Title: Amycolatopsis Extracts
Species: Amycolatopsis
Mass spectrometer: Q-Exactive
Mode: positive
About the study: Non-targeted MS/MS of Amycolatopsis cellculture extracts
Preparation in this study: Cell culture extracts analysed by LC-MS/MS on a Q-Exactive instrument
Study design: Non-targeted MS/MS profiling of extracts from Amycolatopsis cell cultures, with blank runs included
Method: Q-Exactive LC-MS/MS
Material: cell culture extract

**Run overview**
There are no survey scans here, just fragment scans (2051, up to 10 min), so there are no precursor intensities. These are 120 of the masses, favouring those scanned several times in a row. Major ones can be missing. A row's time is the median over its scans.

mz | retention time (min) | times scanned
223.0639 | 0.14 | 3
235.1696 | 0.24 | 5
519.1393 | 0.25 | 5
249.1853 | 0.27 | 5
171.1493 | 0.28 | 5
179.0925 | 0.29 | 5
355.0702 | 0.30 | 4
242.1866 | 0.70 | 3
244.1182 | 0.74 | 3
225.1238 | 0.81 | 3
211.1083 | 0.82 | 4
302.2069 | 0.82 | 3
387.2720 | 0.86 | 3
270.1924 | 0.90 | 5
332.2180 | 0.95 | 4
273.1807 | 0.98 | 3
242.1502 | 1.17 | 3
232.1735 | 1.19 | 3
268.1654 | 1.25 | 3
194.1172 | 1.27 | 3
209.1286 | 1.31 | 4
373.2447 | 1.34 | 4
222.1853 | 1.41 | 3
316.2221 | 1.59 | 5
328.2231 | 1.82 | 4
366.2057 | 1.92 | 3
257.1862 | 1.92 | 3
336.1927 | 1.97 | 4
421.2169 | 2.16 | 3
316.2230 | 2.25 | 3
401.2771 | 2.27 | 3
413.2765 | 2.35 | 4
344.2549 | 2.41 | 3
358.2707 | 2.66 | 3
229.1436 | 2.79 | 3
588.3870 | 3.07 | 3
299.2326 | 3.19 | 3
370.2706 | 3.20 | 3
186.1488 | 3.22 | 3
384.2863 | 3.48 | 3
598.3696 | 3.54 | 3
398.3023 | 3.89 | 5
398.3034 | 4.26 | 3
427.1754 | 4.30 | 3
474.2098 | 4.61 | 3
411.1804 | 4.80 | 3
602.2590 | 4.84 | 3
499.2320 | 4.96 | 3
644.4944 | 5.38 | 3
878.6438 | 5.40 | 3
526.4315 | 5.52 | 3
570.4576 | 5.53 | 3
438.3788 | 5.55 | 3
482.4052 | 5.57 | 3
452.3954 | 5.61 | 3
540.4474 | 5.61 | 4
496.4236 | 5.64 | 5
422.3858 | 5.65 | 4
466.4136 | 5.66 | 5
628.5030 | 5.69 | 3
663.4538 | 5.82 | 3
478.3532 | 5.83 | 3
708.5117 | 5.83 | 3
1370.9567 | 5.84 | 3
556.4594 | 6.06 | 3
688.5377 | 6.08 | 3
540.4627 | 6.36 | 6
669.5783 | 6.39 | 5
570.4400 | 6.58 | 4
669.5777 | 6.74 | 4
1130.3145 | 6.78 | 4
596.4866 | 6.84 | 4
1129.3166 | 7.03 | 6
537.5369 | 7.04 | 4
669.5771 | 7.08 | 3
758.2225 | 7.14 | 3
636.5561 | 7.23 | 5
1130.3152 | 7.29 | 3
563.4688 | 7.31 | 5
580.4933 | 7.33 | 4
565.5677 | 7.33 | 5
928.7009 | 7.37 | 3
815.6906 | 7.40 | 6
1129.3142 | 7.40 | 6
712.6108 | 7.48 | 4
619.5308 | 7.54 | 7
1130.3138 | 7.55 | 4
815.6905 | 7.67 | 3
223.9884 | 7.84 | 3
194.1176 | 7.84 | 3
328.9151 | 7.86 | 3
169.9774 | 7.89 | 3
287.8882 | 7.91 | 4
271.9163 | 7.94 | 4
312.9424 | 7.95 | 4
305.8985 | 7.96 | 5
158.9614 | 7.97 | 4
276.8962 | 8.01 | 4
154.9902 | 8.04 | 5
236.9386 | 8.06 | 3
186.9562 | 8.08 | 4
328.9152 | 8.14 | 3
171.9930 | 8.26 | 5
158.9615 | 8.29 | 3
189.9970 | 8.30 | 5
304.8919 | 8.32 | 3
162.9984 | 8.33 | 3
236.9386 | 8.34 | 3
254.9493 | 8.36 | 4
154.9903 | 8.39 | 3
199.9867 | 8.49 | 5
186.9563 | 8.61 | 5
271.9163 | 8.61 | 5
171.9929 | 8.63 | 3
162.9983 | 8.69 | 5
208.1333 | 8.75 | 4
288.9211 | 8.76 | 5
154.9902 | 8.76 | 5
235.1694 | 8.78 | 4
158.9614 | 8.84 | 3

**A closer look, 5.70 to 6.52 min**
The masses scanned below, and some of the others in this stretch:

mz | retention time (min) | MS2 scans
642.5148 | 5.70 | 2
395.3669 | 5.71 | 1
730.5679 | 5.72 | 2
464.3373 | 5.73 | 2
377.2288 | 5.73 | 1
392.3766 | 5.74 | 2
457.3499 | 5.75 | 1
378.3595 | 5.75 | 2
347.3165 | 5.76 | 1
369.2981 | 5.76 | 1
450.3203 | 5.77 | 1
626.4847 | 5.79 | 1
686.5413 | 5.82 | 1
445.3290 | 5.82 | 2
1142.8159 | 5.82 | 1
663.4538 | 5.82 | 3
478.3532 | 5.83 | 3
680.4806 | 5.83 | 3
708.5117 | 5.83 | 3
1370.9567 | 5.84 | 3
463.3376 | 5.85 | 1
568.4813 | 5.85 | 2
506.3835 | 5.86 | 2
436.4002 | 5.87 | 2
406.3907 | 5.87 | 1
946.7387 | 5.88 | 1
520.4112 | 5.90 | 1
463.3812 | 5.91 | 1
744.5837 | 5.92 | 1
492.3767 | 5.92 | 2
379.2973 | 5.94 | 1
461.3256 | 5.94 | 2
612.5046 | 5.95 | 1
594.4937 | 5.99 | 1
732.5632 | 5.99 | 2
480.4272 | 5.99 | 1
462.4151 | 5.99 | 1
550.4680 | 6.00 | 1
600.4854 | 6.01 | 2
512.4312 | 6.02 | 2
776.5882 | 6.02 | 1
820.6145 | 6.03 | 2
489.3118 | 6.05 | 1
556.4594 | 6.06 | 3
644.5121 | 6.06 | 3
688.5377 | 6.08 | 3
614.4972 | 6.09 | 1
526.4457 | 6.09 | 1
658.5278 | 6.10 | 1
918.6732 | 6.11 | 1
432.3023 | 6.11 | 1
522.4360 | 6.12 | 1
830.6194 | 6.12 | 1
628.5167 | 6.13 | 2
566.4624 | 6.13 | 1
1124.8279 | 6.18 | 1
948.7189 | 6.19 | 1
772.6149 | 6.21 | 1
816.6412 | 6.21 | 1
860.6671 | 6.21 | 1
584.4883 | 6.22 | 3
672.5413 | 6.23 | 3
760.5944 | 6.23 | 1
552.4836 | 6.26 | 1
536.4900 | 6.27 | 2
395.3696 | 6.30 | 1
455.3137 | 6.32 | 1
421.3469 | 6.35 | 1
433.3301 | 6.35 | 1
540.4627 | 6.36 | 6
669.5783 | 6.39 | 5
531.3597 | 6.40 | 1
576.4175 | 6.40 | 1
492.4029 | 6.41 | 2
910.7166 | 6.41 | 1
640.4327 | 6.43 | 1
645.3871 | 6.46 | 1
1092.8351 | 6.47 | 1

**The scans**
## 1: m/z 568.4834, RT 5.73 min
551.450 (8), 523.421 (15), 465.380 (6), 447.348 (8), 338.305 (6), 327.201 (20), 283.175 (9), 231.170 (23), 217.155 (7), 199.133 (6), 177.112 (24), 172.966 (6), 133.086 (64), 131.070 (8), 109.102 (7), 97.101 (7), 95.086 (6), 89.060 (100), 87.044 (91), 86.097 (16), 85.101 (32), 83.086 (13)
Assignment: Small ions: 131.070 C6H11O3+, 109.102 C8H13+, 97.101 C7H13+, 95.086 C7H11+, 89.060 C4H9O2+, 87.044 C4H7O2+, 86.097 C5H12N+, 85.101 C6H13+, 83.086 C6H11+.

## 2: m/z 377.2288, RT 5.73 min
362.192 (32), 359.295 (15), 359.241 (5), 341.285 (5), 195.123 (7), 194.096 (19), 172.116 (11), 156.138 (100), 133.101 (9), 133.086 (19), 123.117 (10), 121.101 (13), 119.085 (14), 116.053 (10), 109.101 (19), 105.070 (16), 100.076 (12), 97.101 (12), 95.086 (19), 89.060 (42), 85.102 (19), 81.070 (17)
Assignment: Small ions: 133.101 C10H13+, 123.117 C9H15+, 121.101 C9H13+, 119.085 C9H11+, 109.101 C8H13+, 105.070 C8H9+, 97.101 C7H13+, 95.086 C7H11+, 89.060 C4H9O2+, 85.102 C6H13+, 81.070 C6H9+.

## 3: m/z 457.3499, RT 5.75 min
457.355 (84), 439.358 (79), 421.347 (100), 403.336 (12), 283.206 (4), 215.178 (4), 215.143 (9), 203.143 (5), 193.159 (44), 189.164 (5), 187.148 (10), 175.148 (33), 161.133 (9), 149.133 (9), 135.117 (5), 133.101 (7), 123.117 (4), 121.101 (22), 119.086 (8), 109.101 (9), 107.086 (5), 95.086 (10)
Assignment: Small ions: 161.133 C12H17+, 149.133 C11H17+, 135.117 C10H15+, 133.101 C10H13+, 121.101 C9H13+, 119.086 C9H11+, 109.101 C8H13+, 95.086 C7H11+.

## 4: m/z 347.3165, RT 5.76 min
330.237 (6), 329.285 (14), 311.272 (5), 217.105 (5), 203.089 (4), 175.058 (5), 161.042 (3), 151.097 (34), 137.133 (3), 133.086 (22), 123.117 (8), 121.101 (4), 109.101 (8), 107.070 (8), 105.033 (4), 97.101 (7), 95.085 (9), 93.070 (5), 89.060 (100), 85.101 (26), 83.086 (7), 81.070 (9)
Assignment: Tentatively 2-[2-(2-tetradecoxyethoxy)ethoxy]ethanol, CCCCCCCCCCCCCCOCCOCCOCCO or a related isomer (C20H42O4, [M+H]+). Class: Organooxygen compounds.
Peaks: 151.097 C6H15O4+ | 123.117 C9H15+ | 121.101 C9H13+ | 109.101 C8H13+ | 107.070 C4H11O3+ | 97.101 C7H13+ | 95.085 C7H11+ | 93.070 C7H9+ | 85.101 C6H13+ | 83.086 C6H11+ | 81.070 C6H9+

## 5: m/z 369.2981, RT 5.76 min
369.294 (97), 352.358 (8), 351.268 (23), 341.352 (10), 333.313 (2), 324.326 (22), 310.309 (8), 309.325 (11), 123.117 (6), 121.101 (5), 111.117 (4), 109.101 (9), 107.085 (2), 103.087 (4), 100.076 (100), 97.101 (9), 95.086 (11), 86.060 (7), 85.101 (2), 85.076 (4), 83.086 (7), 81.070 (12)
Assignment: Elutes with scan 4, and the two masses fit one molecule, C20H42O4, as [M+H]+ there and [M+Na]+ here. So this ion is probably C20H42NaO4+.

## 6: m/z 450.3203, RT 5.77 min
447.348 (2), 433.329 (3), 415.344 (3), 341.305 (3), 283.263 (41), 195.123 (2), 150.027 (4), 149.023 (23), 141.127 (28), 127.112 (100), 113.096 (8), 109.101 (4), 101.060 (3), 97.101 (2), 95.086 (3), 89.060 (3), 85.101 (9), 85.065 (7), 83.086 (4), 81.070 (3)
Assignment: Best ion formula, uncertain: C26H44NO5+. A better scan would help confirm this.
Peaks: 283.263 C18H35O2+ | 149.023 C8H5O3+ | 141.127 C9H17O+ | 127.112 C8H15O+ | 113.096 C7H13O+ | 85.101 C6H13+ | 85.065 C5H9O+

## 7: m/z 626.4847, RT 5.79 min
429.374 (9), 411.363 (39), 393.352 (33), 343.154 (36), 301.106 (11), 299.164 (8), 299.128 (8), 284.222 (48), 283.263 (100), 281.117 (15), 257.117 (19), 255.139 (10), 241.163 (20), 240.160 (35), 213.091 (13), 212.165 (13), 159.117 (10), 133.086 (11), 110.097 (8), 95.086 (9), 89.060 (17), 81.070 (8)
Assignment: Ion formula C32H68NO10+; adduct and structure open. A better scan would help confirm this.
Peaks: 299.164 C19H23O3+ | 284.222 C16H30NO3+ | 283.263 C18H35O2+ | 257.117 C16H17O3+ | 255.139 C17H19O2+ | 240.160 C13H22NO3+ | 213.091 C14H13O2+ | 212.165 C12H22NO2+ | 159.117 C12H15+ | 133.086 C6H13O3+ | 95.086 C7H11+ | 89.060 C4H9O2+ | 81.070 C6H9+

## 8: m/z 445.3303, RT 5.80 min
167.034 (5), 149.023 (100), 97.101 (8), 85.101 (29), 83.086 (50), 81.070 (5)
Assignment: Tentative formulas, best first: C28H45O4+ 0.83. The first would be C28H44O4 as [M+H]+. Assuming C28H45O4+: fragments: 167.034 C8H7O4+, 149.023 C8H5O3+, 97.101 C7H13+, 85.101 C6H13+, 83.086 C6H11+, 81.070 C6H9+. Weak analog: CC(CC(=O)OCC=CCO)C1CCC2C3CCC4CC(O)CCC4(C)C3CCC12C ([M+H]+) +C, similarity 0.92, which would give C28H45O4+.

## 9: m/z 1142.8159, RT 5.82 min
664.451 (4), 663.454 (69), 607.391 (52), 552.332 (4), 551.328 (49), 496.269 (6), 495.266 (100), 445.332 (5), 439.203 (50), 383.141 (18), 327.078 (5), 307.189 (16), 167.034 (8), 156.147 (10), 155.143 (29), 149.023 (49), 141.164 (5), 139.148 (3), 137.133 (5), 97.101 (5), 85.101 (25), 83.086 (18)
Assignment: Small ions: 97.101 C7H13+, 85.101 C6H13+, 83.086 C6H11+.

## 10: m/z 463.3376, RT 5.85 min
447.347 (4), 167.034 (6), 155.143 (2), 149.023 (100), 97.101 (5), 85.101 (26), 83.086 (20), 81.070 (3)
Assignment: Small ions: 85.101 C6H13+, 83.086 C6H11+.

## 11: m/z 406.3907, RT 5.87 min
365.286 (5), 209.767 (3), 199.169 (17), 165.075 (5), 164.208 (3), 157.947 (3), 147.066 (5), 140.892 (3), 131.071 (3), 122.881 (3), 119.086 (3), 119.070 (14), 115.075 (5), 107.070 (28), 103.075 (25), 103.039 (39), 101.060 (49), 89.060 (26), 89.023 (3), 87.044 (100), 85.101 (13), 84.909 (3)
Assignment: Small ions: 119.070 C5H11O3+, 107.070 C4H11O3+, 103.039 C4H7O3+, 101.060 C5H9O2+, 89.060 C4H9O2+, 87.044 C4H7O2+, 85.101 C6H13+.

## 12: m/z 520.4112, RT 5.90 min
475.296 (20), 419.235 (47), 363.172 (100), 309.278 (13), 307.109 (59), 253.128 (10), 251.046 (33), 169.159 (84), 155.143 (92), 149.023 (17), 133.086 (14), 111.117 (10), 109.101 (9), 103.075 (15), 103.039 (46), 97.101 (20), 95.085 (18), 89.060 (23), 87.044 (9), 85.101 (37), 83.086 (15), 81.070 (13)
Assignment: Small ions: 111.117 C8H15+, 109.101 C8H13+, 103.039 C4H7O3+, 97.101 C7H13+, 95.085 C7H11+, 89.060 C4H9O2+, 87.044 C4H7O2+, 85.101 C6H13+, 83.086 C6H11+, 81.070 C6H9+.

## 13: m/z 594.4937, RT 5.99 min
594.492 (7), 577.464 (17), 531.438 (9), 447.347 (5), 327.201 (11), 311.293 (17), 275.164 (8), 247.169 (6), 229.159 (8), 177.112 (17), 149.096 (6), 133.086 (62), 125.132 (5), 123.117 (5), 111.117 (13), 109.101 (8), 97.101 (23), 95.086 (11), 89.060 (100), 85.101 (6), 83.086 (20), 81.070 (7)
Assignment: Tentatively CCCCCCCCC=CCCCCCCCCOCCOCCOCCOCCOCCOCCOCCO or a related isomer (C32H64O8, [M+NH4]+). Class: Organooxygen compounds.
Peaks: 594.492 C32H68NO8+ precursor | 327.201 C14H31O8+ | 275.164 C17H23O3+ | 247.169 C16H23O2+ | 229.159 C16H21O+ | 149.096 C10H13O+ | 125.132 C9H17+ | 123.117 C9H15+ | 111.117 C8H15+ | 109.101 C8H13+ | 97.101 C7H13+ | 95.086 C7H11+ | 85.101 C6H13+ | 83.086 C6H11+ | 81.070 C6H9+

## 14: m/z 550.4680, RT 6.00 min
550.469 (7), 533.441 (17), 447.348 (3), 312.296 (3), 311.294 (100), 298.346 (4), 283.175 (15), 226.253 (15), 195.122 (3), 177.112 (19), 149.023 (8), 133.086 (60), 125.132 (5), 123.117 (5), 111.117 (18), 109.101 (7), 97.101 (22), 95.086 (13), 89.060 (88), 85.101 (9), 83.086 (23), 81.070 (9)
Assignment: Ion formula C30H64NO7+; adduct and structure open. Class: Organooxygen compounds.
Peaks: 550.469 C30H64NO7+ precursor | 533.441 C30H61O7+ (NH3 lost) | 283.175 C12H27O7+ | 226.253 C15H32N+ | 125.132 C9H17+ | 123.117 C9H15+ | 111.117 C8H15+ | 109.101 C8H13+ | 97.101 C7H13+ | 95.086 C7H11+ | 85.101 C6H13+ | 83.086 C6H11+ | 81.070 C6H9+

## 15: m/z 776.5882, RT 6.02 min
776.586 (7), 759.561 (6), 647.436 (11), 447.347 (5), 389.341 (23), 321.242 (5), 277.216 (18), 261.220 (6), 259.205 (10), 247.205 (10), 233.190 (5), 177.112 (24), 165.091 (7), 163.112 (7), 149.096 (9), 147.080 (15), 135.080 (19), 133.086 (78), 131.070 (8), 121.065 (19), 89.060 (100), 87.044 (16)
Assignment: Likely formula C42H78O11 ([M+NH4]+, ion C42H82NO11+).
Peaks: 776.586 C42H82NO11+ precursor | 759.561 C42H79O11+ (NH3 lost) | 647.436 C34H63O11+ | 389.341 C26H45O2+ | 321.242 C20H33O3+ | 277.216 C18H29O2+ | 261.220 C18H29O+ | 259.205 C18H27O+ | 247.205 C17H27O+ | 233.190 C16H25O+ | 165.091 C10H13O2+ | 163.112 C11H15O+ | 149.096 C10H13O+ | 147.080 C10H11O+ | 135.080 C9H11O+ | 131.070 C6H11O3+ | 121.065 C8H9O+ | 87.044 C4H7O2+

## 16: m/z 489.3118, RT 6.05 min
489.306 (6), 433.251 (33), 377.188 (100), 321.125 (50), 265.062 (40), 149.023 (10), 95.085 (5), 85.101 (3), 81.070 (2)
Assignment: Likely formula C29H45O4P ([M+H]+, ion C29H46O4P+).
Peaks: 433.251 C25H38O4P+ (C4H8 lost) | 377.188 C21H30O4P+ | 321.125 C17H22O4P+ | 265.062 C13H14O4P+ | 95.085 C7H11+
Chance of each structure for C29H45O4P [M+H]+: bis(2,4-ditert-butylphenyl) methyl phosphate, COP(=O)(Oc1ccc(C(C)(C)C)cc1C(C)(C)C)Oc1ccc(C(C)(C)C)cc1C(C)(C)C, p=0.16 | other, p=0.84

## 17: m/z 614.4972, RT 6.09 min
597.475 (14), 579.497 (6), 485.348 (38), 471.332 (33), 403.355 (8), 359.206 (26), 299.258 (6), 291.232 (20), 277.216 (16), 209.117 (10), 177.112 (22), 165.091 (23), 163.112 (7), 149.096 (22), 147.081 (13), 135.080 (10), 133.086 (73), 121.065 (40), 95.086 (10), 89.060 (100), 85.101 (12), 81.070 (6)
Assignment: Best ion formula, uncertain: C33H69NNaO7+. Another ion of the same compound would help confirm this.
Peaks: 485.348 C25H50NaO7+ | 471.332 C24H48NaO7+ | 299.258 C18H35O3+ | 291.232 C19H31O2+ | 277.216 C18H29O2+ | 209.117 C12H17O3+ | 165.091 C10H13O2+ | 163.112 C11H15O+ | 149.096 C10H13O+ | 147.081 C10H11O+ | 135.080 C9H11O+ | 121.065 C8H9O+ | 95.086 C7H11+ | 85.101 C6H13+ | 81.070 C6H9+

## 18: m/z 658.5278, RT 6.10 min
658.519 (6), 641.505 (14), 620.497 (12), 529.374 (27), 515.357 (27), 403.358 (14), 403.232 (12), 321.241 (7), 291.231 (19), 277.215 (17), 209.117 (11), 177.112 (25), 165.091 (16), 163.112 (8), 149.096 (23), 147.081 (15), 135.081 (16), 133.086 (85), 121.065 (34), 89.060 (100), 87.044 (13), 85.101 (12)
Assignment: Best ion formula, uncertain: C37H72NO8+. The call may need more than this one scan.
Peaks: 658.519 C37H72NO8+ precursor | 529.374 C29H53O8+ | 515.357 C28H51O8+ | 403.232 C20H35O8+ | 321.241 C20H33O3+ | 291.231 C19H31O2+ | 277.215 C18H29O2+ | 209.117 C12H17O3+ | 165.091 C10H13O2+ | 163.112 C11H15O+ | 149.096 C10H13O+ | 147.081 C10H11O+ | 135.081 C9H11O+ | 121.065 C8H9O+ | 87.044 C4H7O2+ | 85.101 C6H13+
Chance of each structure for C37H68O8 [M+NH4]+: CCCCC(CC)C(=O)OCC(COC(=O)C(CC)CCCC)(COC(=O)C(CC)CCCC)COC(=O)C(CC)CCCC, p=0.23 | CCCC(CCC)C(=O)OCC(COC(=O)C(CCC)CCC)(COC(=O)C(CCC)CCC)COC(=O)C(CCC)CCC, p=0.07 | other, p=0.70

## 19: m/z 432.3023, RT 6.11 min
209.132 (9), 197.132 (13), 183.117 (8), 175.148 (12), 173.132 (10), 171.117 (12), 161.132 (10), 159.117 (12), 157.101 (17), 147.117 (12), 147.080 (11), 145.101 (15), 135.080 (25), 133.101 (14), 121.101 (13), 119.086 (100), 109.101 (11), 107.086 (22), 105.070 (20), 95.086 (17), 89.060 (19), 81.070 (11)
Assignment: Small ions: 173.132 C13H17+, 171.117 C13H15+, 161.132 C12H17+, 159.117 C12H15+, 157.101 C12H13+, 147.117 C11H15+, 145.101 C11H13+, 133.101 C10H13+, 121.101 C9H13+, 119.086 C9H11+, 109.101 C8H13+, 107.086 C8H11+, 105.070 C8H9+, 95.086 C7H11+, 89.060 C4H9O2+, 81.070 C6H9+. Tentative formulas, best first: C26H43NO2P+ 0.22.

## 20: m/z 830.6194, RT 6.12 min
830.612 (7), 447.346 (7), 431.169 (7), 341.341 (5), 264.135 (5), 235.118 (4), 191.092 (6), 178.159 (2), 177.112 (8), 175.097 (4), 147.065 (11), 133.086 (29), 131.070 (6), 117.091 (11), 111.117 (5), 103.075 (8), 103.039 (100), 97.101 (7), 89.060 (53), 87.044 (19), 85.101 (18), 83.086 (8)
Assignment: Tentatively CCCCCCCCCCCCCCCCCCOCCOCCOCCOCCOCCOCCOCCOCCOCCOCCOCCOCC(=O)O or a related isomer (C42H84O14, [M+NH4]+). Class: Carboxylic acids and derivatives.
Peaks: 830.612 C42H88NO14+ precursor | 447.346 C28H47O4+ | 341.341 C22H45O2+ | 235.118 C10H19O6+ | 191.092 C8H15O5+ | 177.112 C8H17O4+ | 147.065 C6H11O4+ | 133.086 C6H13O3+ | 131.070 C6H11O3+ | 117.091 C6H13O2+ | 111.117 C8H15+ | 103.075 C5H11O2+ | 103.039 C4H7O3+ | 97.101 C7H13+ | 89.060 C4H9O2+ | 87.044 C4H7O2+ | 85.101 C6H13+ | 83.086 C6H11+
Chance of each structure for C42H84O14 [M+NH4]+: CCCCCCCCCCCCCCCCCCOCCOCCOCCOCCOCCOCCOCCOCCOCCOCCOCCOCC(=O)O, p=0.41 | other, p=0.59

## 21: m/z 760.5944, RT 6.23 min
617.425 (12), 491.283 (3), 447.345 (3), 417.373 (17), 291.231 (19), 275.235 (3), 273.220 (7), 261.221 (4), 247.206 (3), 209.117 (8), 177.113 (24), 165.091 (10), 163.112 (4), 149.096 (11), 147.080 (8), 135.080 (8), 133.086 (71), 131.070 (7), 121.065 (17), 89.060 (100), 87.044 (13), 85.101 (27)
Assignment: Likely formula C42H78O10 ([M+NH4]+, ion C42H82NO10+). Class: Phenol ethers.
Peaks: 617.425 C33H61O10+ | 417.373 C28H49O2+ | 291.231 C19H31O2+ | 273.220 C19H29O+ | 209.117 C12H17O3+ | 165.091 C10H13O2+ | 149.096 C10H13O+ | 147.080 C10H11O+ | 135.080 C9H11O+ | 131.070 C6H11O3+ | 121.065 C8H9O+ | 87.044 C4H7O2+ | 85.101 C6H13+
Chance of each structure for C42H78O10 [M+NH4]+: CCCCCCCCCCCCCCCCCCc1ccc(OCCOCCOCCOCCOCCOCCOCCOCCOCCO)cc1, p=0.12 | CCCCCCCCCc1cccc(CCCCCCCCC)c1OCCOCCOCCOCCOCCOCCOCCOCCOCCO, p=0.07 | CCCCCCCCCc1ccc(OCCOCCOCCOCCOCCOCCOCCOCCOCCO)c(CCCCCCCCC)c1, p=0.06 | other, p=0.75

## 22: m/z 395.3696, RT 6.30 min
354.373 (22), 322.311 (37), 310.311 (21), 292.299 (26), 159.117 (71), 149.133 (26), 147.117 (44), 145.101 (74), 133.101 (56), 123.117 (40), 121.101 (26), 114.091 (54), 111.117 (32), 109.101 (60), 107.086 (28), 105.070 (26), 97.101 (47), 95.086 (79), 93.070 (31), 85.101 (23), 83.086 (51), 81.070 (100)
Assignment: Likely formula C29H50O2 ([M+H-2H2O]+, ion C29H47+).
Peaks: 159.117 C12H15+ | 149.133 C11H17+ | 147.117 C11H15+ | 145.101 C11H13+ | 133.101 C10H13+ | 123.117 C9H15+ | 121.101 C9H13+ | 111.117 C8H15+ | 109.101 C8H13+ | 107.086 C8H11+ | 105.070 C8H9+ | 97.101 C7H13+ | 95.086 C7H11+ | 93.070 C7H9+ | 85.101 C6H13+ | 83.086 C6H11+ | 81.070 C6H9+

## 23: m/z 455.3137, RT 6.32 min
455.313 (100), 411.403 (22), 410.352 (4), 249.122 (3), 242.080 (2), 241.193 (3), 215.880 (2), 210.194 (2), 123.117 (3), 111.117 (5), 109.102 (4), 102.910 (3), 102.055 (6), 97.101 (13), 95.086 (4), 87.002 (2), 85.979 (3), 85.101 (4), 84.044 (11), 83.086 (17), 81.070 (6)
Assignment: Ion formula C27H44NaO4+; adduct and structure open. Another ion of the same compound would help confirm this.

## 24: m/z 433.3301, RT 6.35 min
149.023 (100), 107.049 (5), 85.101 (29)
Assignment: Likely formula C27H44O4 ([M+H]+, ion C27H45O4+).
Peaks: 149.023 C8H5O3+ | 107.049 C7H7O+ | 85.101 C6H13+

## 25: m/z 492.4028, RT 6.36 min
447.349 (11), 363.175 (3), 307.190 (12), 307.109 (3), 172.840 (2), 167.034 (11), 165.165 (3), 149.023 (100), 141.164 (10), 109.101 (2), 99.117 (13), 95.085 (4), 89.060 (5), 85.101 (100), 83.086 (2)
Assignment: Likely formula C30H50O4 ([M+NH4]+, ion C30H54NO4+). Class: Benzene and substituted derivatives.
Peaks: 447.349 C28H47O4+ (C2H7N lost) | 307.190 C18H27O4+ | 167.034 C8H7O4+ | 149.023 C8H5O3+ | 141.164 C10H21+ | 99.117 C7H15+ | 85.101 C6H13+
Chance of each structure for C30H50O4 [M+NH4]+: Diundecyl phthalate, CCCCCCCCCCCOC(=O)c1ccccc1C(=O)OCCCCCCCCCCC, p=0.04 | bis(9-methyldecyl) benzene-1,4-dicarboxylate, CC(C)CCCCCCCCOC(=O)c1ccc(C(=O)OCCCCCCCCC(C)C)cc1, p=0.03 | CCCCCCCCCCCCOC(=O)c1ccc(C(=O)OCCCCCCCCCC)cc1 (in silico), p=0.03 | other, p=0.90

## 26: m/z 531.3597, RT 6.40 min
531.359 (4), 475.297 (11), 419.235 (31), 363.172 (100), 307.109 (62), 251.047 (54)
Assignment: Likely formula C32H51O4P ([M+H]+, ion C32H52O4P+). Class: Organic phosphoric acids and derivatives.
Peaks: 531.359 C32H52O4P+ precursor | 475.297 C28H44O4P+ (C4H8 lost) | 419.235 C24H36O4P+ | 363.172 C20H28O4P+ | 307.109 C16H20O4P+ | 251.047 C12H12O4P+
Chance of each structure for C32H51O4P [M+H]+: CCCCOP(=O)(Oc1ccc(C(C)(C)C)cc1C(C)(C)C)Oc1ccc(C(C)(C)C)cc1C(C)(C)C (in silico), p=0.16 | other, p=0.84

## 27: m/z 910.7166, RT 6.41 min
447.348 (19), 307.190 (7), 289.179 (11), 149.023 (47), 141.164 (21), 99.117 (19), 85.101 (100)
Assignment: Small ions: 141.164 C10H21+, 99.117 C7H15+, 85.101 C6H13+.

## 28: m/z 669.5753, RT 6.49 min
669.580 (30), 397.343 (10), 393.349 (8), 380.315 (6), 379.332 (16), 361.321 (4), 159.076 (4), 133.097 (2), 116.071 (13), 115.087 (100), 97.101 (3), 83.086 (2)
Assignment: Likely formula C39H76N2O6 ([M+H]+, ion C39H77N2O6+).
Peaks: 669.580 C39H77N2O6+ precursor | 397.343 C23H45N2O3+ | 393.349 C24H45N2O2+ | 380.315 C23H42NO3+ | 379.332 C23H43N2O2+ | 116.071 C5H10NO2+ | 115.087 C5H11N2O+
Chance of each structure for C39H76N2O6 [M+H]+: CCCCCCCCCCCCCCCC(CC(=O)NC(CCCN)C(=O)O)OC(=O)CC(O)CCCCCCCCCCCCC (in silico), p=0.06 | CC(C)CCCCCCCCCCCC(O)CC(=O)OC(CCCCCCCCCCCC(C)C)CC(=O)NC(CCCN)C(=O)O (in silico), p=0.04 | other, p=0.90

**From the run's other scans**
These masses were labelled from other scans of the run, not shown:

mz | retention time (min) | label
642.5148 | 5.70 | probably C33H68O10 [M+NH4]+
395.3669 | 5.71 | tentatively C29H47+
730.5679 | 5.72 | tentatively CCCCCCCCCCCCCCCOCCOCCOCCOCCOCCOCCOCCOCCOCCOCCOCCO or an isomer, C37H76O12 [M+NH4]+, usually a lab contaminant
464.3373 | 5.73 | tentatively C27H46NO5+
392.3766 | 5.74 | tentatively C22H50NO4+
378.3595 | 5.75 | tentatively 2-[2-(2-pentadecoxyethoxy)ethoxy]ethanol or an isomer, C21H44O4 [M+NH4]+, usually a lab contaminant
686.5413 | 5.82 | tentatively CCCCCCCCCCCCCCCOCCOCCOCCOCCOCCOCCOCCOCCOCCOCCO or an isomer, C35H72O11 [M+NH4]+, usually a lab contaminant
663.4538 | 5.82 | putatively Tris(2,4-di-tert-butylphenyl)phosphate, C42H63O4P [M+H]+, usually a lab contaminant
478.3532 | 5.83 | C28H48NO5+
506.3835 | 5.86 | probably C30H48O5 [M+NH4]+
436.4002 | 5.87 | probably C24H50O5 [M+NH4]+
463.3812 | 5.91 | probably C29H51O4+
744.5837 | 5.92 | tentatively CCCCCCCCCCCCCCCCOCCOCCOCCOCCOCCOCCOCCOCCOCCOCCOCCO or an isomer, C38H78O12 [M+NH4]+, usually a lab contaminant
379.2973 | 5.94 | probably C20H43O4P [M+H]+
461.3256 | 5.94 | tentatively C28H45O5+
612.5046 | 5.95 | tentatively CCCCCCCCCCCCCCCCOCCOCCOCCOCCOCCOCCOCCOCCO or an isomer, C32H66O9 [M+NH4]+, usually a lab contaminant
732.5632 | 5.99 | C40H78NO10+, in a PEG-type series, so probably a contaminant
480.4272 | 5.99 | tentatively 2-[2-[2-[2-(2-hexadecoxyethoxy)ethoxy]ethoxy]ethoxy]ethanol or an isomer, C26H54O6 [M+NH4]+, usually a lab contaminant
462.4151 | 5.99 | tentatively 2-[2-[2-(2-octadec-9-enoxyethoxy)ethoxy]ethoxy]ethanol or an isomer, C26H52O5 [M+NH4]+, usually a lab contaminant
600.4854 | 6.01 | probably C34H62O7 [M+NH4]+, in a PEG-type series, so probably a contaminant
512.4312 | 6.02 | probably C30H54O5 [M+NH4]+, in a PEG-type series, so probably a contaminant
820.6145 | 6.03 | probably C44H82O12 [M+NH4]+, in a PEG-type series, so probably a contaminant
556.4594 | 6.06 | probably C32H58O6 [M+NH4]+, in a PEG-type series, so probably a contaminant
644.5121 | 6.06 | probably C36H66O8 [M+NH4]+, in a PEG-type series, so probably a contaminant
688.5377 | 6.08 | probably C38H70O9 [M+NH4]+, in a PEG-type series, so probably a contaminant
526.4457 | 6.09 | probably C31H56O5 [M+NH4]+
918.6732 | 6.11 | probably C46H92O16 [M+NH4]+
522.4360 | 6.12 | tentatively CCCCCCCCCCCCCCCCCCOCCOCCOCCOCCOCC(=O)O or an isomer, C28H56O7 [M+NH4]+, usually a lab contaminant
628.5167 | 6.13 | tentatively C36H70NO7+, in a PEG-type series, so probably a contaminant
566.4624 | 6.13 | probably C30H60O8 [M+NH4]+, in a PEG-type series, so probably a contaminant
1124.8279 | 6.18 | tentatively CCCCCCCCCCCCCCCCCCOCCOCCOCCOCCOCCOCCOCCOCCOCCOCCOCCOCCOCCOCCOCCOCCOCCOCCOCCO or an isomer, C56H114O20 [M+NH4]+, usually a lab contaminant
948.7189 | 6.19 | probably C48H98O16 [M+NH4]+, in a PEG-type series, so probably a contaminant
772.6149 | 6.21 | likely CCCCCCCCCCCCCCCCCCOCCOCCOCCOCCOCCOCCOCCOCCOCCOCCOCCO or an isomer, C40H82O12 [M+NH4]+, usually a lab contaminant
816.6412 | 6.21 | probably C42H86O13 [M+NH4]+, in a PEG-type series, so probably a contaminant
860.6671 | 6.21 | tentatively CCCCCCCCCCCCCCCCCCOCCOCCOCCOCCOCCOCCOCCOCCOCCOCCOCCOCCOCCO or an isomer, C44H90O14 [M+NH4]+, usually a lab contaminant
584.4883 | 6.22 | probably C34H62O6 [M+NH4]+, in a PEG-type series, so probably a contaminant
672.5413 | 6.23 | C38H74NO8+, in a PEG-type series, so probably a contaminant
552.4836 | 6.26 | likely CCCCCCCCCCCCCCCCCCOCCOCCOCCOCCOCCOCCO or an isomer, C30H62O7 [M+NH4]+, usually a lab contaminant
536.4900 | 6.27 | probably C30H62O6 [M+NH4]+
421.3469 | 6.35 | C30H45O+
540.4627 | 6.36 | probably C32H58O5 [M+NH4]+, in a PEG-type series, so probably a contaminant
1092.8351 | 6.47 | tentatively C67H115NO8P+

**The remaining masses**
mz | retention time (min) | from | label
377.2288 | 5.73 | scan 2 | unassigned
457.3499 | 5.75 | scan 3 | unassigned
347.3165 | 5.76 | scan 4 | tentatively 2-[2-(2-tetradecoxyethoxy)ethoxy]ethanol or an isomer, C20H42O4 [M+H]+, usually a lab contaminant
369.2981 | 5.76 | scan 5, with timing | probably [M+Na]+ of the molecule that gives 347.3165 (tentatively 2-[2-(2-tetradecoxyethoxy)ethoxy]ethanol or an isomer), usually a lab contaminant
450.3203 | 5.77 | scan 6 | tentatively C26H44NO5+
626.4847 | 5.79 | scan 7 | probably C32H68NO10+
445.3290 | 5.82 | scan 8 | unassigned
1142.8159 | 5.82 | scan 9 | unassigned
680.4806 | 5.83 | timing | probably [M+NH4]+ of the molecule that gives 663.4538 (putatively Tris(2,4-di-tert-butylphenyl)phosphate), usually a lab contaminant
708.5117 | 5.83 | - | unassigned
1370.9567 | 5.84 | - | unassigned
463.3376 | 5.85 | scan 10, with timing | probably [M+2Na-H]+ of the molecule that gives 436.4002 (C24H50O5)
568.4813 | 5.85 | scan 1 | unassigned
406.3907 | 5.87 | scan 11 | unassigned
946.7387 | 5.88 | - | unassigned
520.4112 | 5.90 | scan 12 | unassigned
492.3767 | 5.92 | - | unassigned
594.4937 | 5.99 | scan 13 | tentatively CCCCCCCCC=CCCCCCCCCOCCOCCOCCOCCOCCOCCOCCO or an isomer, C32H64O8 [M+NH4]+, usually a lab contaminant
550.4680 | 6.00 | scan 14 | C30H64NO7+, in a PEG-type series, so probably a contaminant
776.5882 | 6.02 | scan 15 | probably C42H78O11 [M+NH4]+, in a PEG-type series, so probably a contaminant
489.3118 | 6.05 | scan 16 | probably C29H45O4P [M+H]+
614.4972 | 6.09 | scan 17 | tentatively C33H69NNaO7+
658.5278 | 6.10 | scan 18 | tentatively C37H72NO8+
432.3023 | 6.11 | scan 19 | unassigned
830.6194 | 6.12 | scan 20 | tentatively CCCCCCCCCCCCCCCCCCOCCOCCOCCOCCOCCOCCOCCOCCOCCOCCOCCOCC(=O)O or an isomer, C42H84O14 [M+NH4]+, usually a lab contaminant
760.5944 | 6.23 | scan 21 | probably C42H78O10 [M+NH4]+
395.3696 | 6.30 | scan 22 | probably C29H50O2 [M+H-2H2O]+
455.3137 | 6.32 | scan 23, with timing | probably [M+Na]+ of the molecule that gives 433.3301 (C27H44O4)
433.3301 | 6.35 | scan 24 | probably C27H44O4 [M+H]+
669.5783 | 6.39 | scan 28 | probably C39H76N2O6 [M+H]+
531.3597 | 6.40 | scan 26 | probably C32H51O4P [M+H]+
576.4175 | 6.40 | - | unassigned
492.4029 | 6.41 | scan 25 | probably C30H50O4 [M+NH4]+
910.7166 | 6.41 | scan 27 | unassigned
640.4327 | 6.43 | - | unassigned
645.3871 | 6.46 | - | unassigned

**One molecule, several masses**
- At 5.76 min, 2 masses probably come from one molecule, tentatively 2-[2-(2-tetradecoxyethoxy)ethoxy]ethanol or an isomer (C20H42O4), usually a lab contaminant: 347.3165 [M+H]+ and 369.2981 [M+Na]+.
- At 5.82 min, 2 masses probably come from one molecule, putatively Tris(2,4-di-tert-butylphenyl)phosphate (C42H63O4P), usually a lab contaminant: 663.4538 [M+H]+ and 680.4806 [M+NH4]+.
- At 5.87 min, 2 masses probably come from one molecule, C24H50O5: 436.4002 [M+NH4]+ and 463.3376 [M+2Na-H]+.
- At 6.35 min, 2 masses probably come from one molecule, C27H44O4: 433.3301 [M+H]+ and 455.3137 [M+Na]+.